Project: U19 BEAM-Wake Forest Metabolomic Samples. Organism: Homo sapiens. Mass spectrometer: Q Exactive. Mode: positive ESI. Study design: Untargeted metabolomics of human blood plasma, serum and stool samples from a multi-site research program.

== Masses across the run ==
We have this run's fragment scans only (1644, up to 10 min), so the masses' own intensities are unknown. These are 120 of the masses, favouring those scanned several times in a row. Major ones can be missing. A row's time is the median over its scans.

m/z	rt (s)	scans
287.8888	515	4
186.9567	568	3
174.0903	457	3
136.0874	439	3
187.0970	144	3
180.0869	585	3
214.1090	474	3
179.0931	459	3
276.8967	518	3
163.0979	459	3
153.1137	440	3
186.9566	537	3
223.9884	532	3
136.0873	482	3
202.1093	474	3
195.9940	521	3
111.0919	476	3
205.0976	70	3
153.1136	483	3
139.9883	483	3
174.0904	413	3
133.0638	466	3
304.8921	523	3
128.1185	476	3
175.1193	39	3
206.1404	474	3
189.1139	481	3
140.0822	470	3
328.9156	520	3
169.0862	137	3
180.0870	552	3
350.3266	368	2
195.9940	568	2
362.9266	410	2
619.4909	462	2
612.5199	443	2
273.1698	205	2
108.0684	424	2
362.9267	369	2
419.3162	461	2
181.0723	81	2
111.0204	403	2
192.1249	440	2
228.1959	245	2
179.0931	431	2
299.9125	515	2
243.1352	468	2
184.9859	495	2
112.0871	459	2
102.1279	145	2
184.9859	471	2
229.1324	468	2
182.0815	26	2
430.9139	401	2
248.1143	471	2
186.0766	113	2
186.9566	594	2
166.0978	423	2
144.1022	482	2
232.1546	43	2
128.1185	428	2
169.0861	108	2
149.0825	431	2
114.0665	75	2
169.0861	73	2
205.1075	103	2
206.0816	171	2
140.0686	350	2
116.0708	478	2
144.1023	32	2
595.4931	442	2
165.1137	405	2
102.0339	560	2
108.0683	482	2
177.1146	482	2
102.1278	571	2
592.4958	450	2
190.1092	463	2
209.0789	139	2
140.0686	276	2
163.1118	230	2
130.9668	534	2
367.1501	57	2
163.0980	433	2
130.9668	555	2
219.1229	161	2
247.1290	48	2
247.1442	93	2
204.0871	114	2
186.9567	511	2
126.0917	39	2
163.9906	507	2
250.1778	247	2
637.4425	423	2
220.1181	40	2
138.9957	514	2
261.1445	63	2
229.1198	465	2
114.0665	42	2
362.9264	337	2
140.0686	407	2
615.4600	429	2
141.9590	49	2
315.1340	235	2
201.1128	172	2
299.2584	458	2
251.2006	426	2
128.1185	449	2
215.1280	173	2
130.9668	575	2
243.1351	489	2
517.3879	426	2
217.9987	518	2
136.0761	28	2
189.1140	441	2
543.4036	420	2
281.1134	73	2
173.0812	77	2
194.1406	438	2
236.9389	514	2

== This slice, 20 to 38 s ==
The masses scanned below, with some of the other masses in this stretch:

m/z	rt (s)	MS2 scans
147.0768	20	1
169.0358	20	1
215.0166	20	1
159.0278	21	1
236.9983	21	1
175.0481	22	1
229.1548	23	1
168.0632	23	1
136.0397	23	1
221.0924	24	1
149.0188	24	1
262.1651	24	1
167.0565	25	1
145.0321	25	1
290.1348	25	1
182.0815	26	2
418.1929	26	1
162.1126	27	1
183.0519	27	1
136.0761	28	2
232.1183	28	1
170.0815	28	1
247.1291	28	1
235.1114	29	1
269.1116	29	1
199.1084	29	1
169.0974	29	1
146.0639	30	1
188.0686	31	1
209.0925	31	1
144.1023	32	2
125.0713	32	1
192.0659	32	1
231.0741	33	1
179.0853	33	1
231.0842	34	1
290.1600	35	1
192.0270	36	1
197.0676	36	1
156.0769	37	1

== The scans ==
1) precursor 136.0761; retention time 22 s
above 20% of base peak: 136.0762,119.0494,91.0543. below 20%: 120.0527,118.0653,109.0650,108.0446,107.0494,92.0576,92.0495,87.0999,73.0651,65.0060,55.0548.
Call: Ion formula C8H10NO+; adduct and structure open. May be an in-source fragment. Estimated probability 1.00.
Fragment ions:
55.0548 C4H7+
91.0543 C7H7+
92.0495 C6H6N+
108.0446 C6H6NO+
118.0653 C8H8N+
119.0494 C8H7O+
136.0762 precursor

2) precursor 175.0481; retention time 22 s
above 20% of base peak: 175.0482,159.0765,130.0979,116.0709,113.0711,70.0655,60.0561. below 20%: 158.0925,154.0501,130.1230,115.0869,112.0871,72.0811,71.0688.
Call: Unassigned.

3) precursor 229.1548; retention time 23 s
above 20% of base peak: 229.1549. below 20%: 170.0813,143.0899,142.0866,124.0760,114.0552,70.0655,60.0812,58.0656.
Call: Likely Tmap, CC(C(=O)N1CCCC1C(=O)[O-])[N+](C)(C)C (C11H21N2O3, [M]+). Estimated probability 0.71.
Fragment ions:
58.0656 C3H8N+
60.0812 C3H10N+ protonated trimethylamine
70.0655 C4H8N+ pyrrolinium (proline/pyrrolidine immonium)
114.0552 C5H8NO2+
124.0760 C7H10NO+
142.0866 C7H12NO2+
170.0813 C8H12NO3+
229.1549 precursor
Candidates for C11H20N2O3 [M]+, with the chance of each:
Tmap, CC(C(=O)N1CCCC1C(=O)[O-])[N+](C)(C)C 0.71
not listed 0.29

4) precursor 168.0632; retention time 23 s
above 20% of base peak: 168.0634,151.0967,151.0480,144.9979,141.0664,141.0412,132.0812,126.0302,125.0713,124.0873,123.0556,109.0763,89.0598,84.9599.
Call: Ion formula C6H11NNaO3+; adduct and structure open. This ion alone may not settle the call. Some main peaks are unassigned, so the spectrum may be mixed.

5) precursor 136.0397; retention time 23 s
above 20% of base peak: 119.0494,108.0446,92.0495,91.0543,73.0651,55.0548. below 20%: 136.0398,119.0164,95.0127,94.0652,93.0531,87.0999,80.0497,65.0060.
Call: Tentative composition C7H6NO2+.

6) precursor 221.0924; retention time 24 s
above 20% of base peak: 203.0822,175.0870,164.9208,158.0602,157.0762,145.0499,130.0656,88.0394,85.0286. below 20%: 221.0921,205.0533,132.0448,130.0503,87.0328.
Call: C11H13N2O3+; most likely C11H12N2O3 as [M+H]+. No structure assigned. Estimated probability 0.97.
Fragment ions:
85.0286 C4H5O2+
88.0394 C3H6NO2+
130.0503 C5H8NO3+
130.0656 C9H8N+
132.0448 C8H6NO+
157.0762 C10H9N2+
158.0602 C10H8NO+
175.0870 C10H11N2O+
203.0822 C11H11N2O2+
221.0921 precursor
Candidates for C11H12N2O3 [M+H]+, with the chance of each:
Oxindolylalanine, NC(CC1C(=O)Nc2ccccc21)C(=O)O 0.33
O=C(O)C1CC2(O)c3ccccc3NC2N1 0.12
O=CC1CC2(O)c3ccccc3NC2(O)N1 0.05
not listed 0.50

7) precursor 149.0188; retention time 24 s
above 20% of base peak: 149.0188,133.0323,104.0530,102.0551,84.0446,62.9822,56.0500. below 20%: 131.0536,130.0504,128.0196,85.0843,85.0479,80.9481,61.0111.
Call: Not annotated.

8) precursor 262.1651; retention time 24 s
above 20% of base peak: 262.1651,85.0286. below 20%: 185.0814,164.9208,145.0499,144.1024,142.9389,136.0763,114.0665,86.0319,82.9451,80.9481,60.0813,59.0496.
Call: Fragments are those of a acylcarnitine. Mass fits CAR 5:0;O, C12H23NO5, as [M+H]+.
Fragment ions:
60.0813 C3H10N+
85.0286 C4H5O2+
144.1024 C7H14NO2+
145.0499 C6H9O4+
185.0814 C9H13O4+
262.1651 precursor

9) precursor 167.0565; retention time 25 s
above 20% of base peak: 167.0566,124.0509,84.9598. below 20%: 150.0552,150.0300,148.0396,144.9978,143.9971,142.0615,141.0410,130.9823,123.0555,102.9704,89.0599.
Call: C6H7N4O2+; most likely C6H6N4O2 as [M+H]+. No structure assigned.

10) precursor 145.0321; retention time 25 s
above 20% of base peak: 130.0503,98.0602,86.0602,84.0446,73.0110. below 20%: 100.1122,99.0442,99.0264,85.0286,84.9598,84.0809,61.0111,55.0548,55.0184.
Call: Precursor loses CH2O2 to 99.0264. By mass alone: 99.0442 C5H7O2+, 85.0286 C4H5O2+, 84.0446 C4H6NO+, 55.0548 C4H7+, 55.0184 C3H3O+. Commonly read as 84.0446 (glutamate or glutamine fragment), though other structures fit.

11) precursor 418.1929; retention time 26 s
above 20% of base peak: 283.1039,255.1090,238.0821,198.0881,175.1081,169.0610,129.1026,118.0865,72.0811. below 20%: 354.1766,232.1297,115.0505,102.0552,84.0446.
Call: C16H28N5O8+; most likely C16H27N5O8 as [M+H]+. No structure assigned. Estimated probability 1.00.
Fragment ions:
72.0811 C4H10N+
84.0446 C4H6NO+
102.0552 C4H8NO2+
115.0505 C4H7N2O2+
118.0865 C5H12NO2+
129.1026 C6H13N2O+
169.0610 C7H9N2O3+
175.1081 C7H15N2O3+
198.0881 C8H12N3O3+
232.1297 C9H18N3O4+
238.0821 C10H12N3O4+
255.1090 C10H15N4O4+
283.1039 C11H15N4O5+
Candidates for C16H27N5O8 [M+H]+, with the chance of each:
CC(C)C(NC(=O)CNC(=O)CNC(=O)CNC(=O)C(N)CCC(=O)O)C(=O)O (in silico) 0.21
not listed 0.79

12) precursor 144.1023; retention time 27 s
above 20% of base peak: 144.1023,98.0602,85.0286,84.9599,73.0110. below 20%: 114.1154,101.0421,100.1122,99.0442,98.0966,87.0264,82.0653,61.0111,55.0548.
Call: Tentative composition C7H14NO2+. Estimated probability 0.74.
Fragment ions:
55.0548 C4H7+
82.0653 C5H8N+
85.0286 C4H5O2+
98.0602 C5H8NO+
98.0966 C6H12N+
99.0442 C5H7O2+
100.1122 C6H14N+
144.1023 precursor

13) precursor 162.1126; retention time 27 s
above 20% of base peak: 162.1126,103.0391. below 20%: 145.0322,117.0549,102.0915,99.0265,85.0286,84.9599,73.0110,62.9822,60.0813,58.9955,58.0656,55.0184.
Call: Ion formula C7H16NO3+; adduct and structure open. Estimated probability 1.00.
Fragment ions:
55.0184 C3H3O+
58.0656 C3H8N+
60.0813 C3H10N+
85.0286 C4H5O2+
102.0915 C5H12NO+
103.0391 C4H7O3+
117.0549 C5H9O3+
162.1126 precursor

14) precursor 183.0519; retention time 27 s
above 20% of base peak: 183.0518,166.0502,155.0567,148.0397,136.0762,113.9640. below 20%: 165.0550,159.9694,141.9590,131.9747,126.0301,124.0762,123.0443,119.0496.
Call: Tentative composition C6H7N4O3+. Some main peaks are unassigned, so the spectrum may be mixed.

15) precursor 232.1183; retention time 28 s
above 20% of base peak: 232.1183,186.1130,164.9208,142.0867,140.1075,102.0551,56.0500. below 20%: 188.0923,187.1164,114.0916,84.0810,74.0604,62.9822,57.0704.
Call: C10H18NO5+; most likely C10H17NO5 as [M+H]+. No structure assigned. Estimated probability 0.95.
Fragment ions:
56.0500 C3H6N+
57.0704 C4H9+
74.0604 C3H8NO+
84.0810 C5H10N+
102.0551 C4H8NO2+
114.0916 C6H12NO+
140.1075 C8H14NO+
142.0867 C7H12NO2+
186.1130 C9H16NO3+
188.0923 C8H14NO4+
232.1183 precursor

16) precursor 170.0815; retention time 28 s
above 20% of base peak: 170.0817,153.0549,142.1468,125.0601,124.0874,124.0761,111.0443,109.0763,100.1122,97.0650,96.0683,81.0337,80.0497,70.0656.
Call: Tentative composition C8H12NO3+. Estimated probability 0.80.
Fragment ions:
70.0656 C4H8N+
80.0497 C5H6N+
81.0337 C5H5O+
97.0650 C6H9O+
111.0443 C6H7O2+
124.0761 C7H10NO+
125.0601 C7H9O2+
153.0549 C8H9O3+
170.0817 precursor

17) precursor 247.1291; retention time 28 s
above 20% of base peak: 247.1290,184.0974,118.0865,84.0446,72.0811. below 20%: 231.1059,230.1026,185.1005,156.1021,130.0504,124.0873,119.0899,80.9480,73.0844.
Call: Likely gamma-glutamylvaline, CC(C)C(NC(=O)CCC(N)C(=O)O)C(=O)O (C10H18N2O5, [M+H]+). Estimated probability 0.70.
Fragment ions:
72.0811 C4H10N+ valine immonium
84.0446 C4H6NO+
118.0865 C5H12NO2+ from *NC(C(=O)O)C(C)C
130.0504 C5H8NO3+ from *C(=O)CCC(N)C(=O)O
156.1021 C8H14NO2+
184.0974 C9H14NO3+
230.1026 C10H16NO5+
247.1290 precursor
Candidates for C10H18N2O5 [M+H]+, with the chance of each:
gamma-glutamylvaline, CC(C)C(NC(=O)CCC(N)C(=O)O)C(=O)O 0.70
2-amino-5-[[(1S)-1-carboxybutyl]amino]-5-oxopentanoic acid, CCCC(NC(=O)CCC(N)C(=O)O)C(=O)O 0.04
not listed 0.26

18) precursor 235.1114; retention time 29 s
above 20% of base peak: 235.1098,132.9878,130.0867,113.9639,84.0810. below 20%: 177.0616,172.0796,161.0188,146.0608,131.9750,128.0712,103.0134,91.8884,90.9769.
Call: By mass alone: 130.0867 C6H12NO2+, 128.0712 C6H10NO2+, 84.0810 C5H10N+. Commonly read as 84.0810 (lysine or pipecolate immonium), though other structures fit.

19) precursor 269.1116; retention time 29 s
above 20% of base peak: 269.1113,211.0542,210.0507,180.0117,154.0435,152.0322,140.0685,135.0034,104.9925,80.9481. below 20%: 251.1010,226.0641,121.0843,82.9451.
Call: Comes out with scan 17, and the two masses fit one molecule, C10H18N2O5, as [M+H]+ there and [M+Na]+ here. That would make the ion C10H18N2NaO5+.
Fragment ions:
135.0034 C2H3N2O5+
140.0685 C5H11NNaO2+
152.0322 C5H7NNaO3+
251.1010 C10H16N2NaO4+
269.1113 precursor

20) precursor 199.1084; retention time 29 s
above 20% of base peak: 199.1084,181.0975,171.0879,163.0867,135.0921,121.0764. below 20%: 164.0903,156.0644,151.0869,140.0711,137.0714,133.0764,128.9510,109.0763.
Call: C9H15N2O3+; most likely C9H14N2O3 as [M+H]+. No structure assigned. Estimated probability 0.86.
Fragment ions:
109.0763 C6H9N2+
121.0764 C7H9N2+
133.0764 C8H9N2+
135.0921 C8H11N2+
137.0714 C7H9N2O+
140.0711 C7H10NO2+
151.0869 C8H11N2O+
163.0867 C9H11N2O+
181.0975 C9H13N2O2+
199.1084 precursor
Candidates for C9H14N2O3 [M+H]+, with the chance of each:
2-Methyl-3-(2',3',4'-trihydroxybutyl)pyrazine, Cc1nccnc1CC(O)C(O)CO 0.25
4-(6-methylpyrazin-2-yl)butane-1,2,3-triol, Cc1cncc(CC(O)C(O)CO)n1 0.17
not listed 0.58

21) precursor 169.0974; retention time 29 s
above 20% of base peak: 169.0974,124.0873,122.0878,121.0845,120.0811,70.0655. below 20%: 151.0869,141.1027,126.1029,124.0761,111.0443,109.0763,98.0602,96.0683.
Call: Ion formula C8H13N2O2+; adduct and structure open.

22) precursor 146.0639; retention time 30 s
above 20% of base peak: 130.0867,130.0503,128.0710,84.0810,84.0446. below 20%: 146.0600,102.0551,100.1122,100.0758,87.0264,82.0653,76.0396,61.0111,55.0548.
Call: Tentative composition C6H12NOS+. Estimated probability 0.70.
Fragment ions:
55.0548 C4H7+
61.0111 C2H5S+
82.0653 C5H8N+
84.0446 C4H6NO+
84.0810 C5H10N+
87.0264 C4H7S+
100.0758 C5H10NO+
Candidates for C6H11NOS [M+H]+, with the chance of each:
5-methylsulfinylpentyl nitrile, C[S+]([O-])CCCCC#N 0.13
not listed 0.87

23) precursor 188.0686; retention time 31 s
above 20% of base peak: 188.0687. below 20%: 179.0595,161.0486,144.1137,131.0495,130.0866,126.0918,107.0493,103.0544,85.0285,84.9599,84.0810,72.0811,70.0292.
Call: Likely Phenylalanine, NC(Cc1ccccc1)C(=O)O (C9H11NO2, [M+Na]+). This ion alone may not settle the call. Estimated probability 0.78.
Fragment ions:
70.0292 C3H4NO+
84.0810 C5H10N+
85.0285 C4H5O2+
103.0544 C8H7+
107.0493 C7H7O+
131.0495 C9H7O+
188.0687 precursor

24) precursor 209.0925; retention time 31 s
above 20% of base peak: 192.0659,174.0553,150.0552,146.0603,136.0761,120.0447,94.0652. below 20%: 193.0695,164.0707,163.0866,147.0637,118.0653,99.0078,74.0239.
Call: Neutral formula C10H12N2O3 ([M+H]+); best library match Kynurenine, SMILES Nc1ccccc1C(=O)CC(N)C(=O)O.
Fragment ions:
74.0239 C2H4NO2+
94.0652 C6H8N+ from *c1ccccc1N
99.0078 C4H3O3+
118.0653 C8H8N+
120.0447 C7H6NO+ from *C(=O)c1ccccc1N
136.0761 C8H10NO+ from *CC(=O)c1ccccc1N
146.0603 C9H8NO+
150.0552 C8H8NO2+
163.0866 C9H11N2O+
164.0707 C9H10NO2+
174.0553 C10H8NO2+
192.0659 C10H10NO3+

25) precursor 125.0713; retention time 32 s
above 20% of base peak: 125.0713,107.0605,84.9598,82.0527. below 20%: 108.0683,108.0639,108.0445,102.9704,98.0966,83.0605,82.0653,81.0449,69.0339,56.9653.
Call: C6H9N2O+; most likely C6H8N2O as [M+H]+. No structure assigned. Estimated probability 0.83.
Fragment ions:
69.0339 C4H5O+
81.0449 C4H5N2+
82.0653 C5H8N+
107.0605 C6H7N2+
108.0445 C6H6NO+
125.0713 precursor
Candidates for C6H8N2O [M+H]+, with the chance of each:
2,4-diaminophenol, Nc1ccc(O)c(N)c1 0.40
2-(1H-pyrrol-2-ylamino)acetaldehyde, O=CCNc1ccc[nH]1 0.22
3-(1H-imidazol-5-yl)prop-1-en-1-ol, OC=CCc1cnc[nH]1 0.06
2-(1H-pyrrol-3-ylamino)acetaldehyde, O=CCNc1cc[nH]c1 0.05
not listed 0.27

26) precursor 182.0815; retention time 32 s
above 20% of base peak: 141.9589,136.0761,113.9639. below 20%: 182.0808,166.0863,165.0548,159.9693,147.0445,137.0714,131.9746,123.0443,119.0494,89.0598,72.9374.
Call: Appears at about the same time as scan 20, and the two masses fit one molecule, C9H14N2O3, as [M+H]+ there and [M+H-NH3]+ here. The ion is then C9H12NO3+.

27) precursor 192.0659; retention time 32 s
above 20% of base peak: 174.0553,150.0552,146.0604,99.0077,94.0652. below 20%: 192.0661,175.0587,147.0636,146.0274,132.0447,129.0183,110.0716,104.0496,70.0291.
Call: Comes out with scan 24, and the two masses fit one molecule, C10H12N2O3, as [M+H]+ there and [M+H-NH3]+ here. The ion is then C10H10NO3+.
Fragment ions:
70.0291 C3H4NO+
94.0652 C6H8N+
99.0077 C4H3O3+
104.0496 C7H6N+
132.0447 C8H6NO+
146.0604 C9H8NO+
150.0552 C8H8NO2+
174.0553 C10H8NO2+
192.0661 precursor

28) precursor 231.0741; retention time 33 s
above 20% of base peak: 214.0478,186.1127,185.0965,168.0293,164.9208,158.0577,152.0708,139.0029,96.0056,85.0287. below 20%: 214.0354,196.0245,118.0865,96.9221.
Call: Appears at about the same time as scan 24, and together they fit one molecule, C10H12N2O3, as [M+H]+ there and [M+Na]+ here. From this scan alone: Precursor loses NH3 to 214.0478. By mass alone: 152.0708 C8H10NO2+, 118.0865 C5H12NO2+, 85.0287 C4H5O2+. Candidate ion formulas, none certain: C10H12N2NaO3+ 0.38; C5H16N2O6P+ 0.24.

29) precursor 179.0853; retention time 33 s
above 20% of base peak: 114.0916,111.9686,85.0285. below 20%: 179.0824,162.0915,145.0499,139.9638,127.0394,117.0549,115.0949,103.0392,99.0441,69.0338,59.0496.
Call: By mass alone: 114.0916 C6H12NO+, 59.0496 C3H7O+. Candidate ion formulas, none certain: C6H15N2O2S+ 0.31.

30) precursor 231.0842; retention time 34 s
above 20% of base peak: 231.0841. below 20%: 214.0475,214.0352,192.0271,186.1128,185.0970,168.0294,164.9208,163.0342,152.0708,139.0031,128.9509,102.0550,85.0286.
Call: By mass alone: 152.0708 C8H10NO2+, 102.0550 C4H8NO2+.

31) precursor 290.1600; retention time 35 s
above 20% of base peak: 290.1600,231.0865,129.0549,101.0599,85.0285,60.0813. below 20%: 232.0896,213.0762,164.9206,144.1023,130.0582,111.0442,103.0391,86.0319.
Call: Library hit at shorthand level: CAR 6:1;O2 | C13H23NO6 | [M+H]+.
Fragment ions:
60.0813 C3H10N+
85.0285 C4H5O2+
101.0599 C5H9O2+
103.0391 C4H7O3+
111.0442 C6H7O2+
129.0549 C6H9O3+
144.1023 C7H14NO2+
213.0762 C10H13O5+
231.0865 C10H15O6+
290.1600 precursor

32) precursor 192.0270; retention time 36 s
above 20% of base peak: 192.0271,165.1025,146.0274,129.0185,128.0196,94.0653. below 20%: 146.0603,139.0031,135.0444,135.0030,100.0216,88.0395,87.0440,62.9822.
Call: Ion formula C7H7NNaO4+; adduct and structure open. This ion alone may not settle the call. Some main peaks are unassigned, so the spectrum may be mixed.

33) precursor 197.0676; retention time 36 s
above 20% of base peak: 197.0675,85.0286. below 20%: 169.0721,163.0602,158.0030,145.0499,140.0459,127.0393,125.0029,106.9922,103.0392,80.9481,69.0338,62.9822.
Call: Precursor loses CO to 169.0721. By mass alone: 169.0721 C6H9N4O2+, 163.0602 C6H11O5+, 145.0499 C6H9O4+, 140.0459 C5H6N3O2+, 127.0393 C6H7O3+, 103.0392 C4H7O3+, 69.0338 C4H5O+. Commonly read as 163.0602 (hexose oxonium), though other structures fit.

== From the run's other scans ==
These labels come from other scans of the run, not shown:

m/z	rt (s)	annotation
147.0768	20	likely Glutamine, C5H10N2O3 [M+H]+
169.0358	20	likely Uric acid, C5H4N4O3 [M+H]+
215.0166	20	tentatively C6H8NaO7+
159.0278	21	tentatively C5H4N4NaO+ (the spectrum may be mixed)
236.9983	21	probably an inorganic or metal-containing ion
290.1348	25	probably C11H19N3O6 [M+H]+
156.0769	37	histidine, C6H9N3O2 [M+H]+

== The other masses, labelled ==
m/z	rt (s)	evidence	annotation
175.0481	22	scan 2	unlabelled
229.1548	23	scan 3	likely Tmap, C11H21N2O3 [M]+
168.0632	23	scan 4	probably C6H11NNaO3+ (the spectrum may be mixed)
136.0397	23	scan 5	tentatively C7H6NO2+
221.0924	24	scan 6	probably C11H12N2O3 [M+H]+
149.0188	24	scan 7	unlabelled
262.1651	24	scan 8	CAR 5:0;O, C12H23NO5 [M+H]+
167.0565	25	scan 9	probably C6H6N4O2 [M+H]+
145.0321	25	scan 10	unlabelled
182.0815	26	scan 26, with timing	probably [M+H-NH3]+ of the molecule that gives 199.1084 (C9H14N2O3)
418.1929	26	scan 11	probably C16H27N5O8 [M+H]+
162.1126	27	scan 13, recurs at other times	C7H16NO3+ (perhaps background, or a peak's tail)
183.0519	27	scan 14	tentatively C6H7N4O3+ (the spectrum may be mixed)
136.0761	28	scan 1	C8H10NO+
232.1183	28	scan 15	probably C10H17NO5 [M+H]+
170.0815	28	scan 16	tentatively C8H12NO3+
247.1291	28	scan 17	likely gamma-glutamylvaline, C10H18N2O5 [M+H]+
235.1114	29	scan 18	unlabelled
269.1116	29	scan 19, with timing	probably [M+Na]+ of the molecule that gives 247.1291 (likely gamma-glutamylvaline)
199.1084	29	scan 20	probably C9H14N2O3 [M+H]+
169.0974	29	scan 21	probably C8H13N2O2+
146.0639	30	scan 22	tentatively C6H12NOS+
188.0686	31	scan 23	likely Phenylalanine, C9H11NO2 [M+Na]+
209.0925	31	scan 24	putatively Kynurenine, C10H12N2O3 [M+H]+
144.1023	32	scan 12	tentatively C7H14NO2+
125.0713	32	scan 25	probably C6H8N2O [M+H]+
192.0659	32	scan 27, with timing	probably [M+H-NH3]+ of the molecule that gives 209.0925 (putatively Kynurenine)
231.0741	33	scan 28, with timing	probably [M+Na]+ of the molecule that gives 209.0925 (putatively Kynurenine)
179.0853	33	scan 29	unlabelled
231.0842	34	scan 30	unlabelled
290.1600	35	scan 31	putatively CAR 6:1;O2, C13H23NO6 [M+H]+
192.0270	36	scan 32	probably C7H7NNaO4+ (the spectrum may be mixed)
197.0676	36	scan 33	unlabelled

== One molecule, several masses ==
- At 28 s, 2 masses probably come from one molecule, likely gamma-glutamylvaline (C10H18N2O5): 247.1291 [M+H]+ and 269.1116 [M+Na]+.
- At 29 s, 2 masses probably come from one molecule, C9H14N2O3: 199.1084 [M+H]+ and 182.0815 [M+H-NH3]+.
- At 31 s, 3 masses probably come from one molecule, putatively Kynurenine (C10H12N2O3): 209.0925 [M+H]+, 231.0741 [M+Na]+ and 192.0659 [M+H-NH3]+.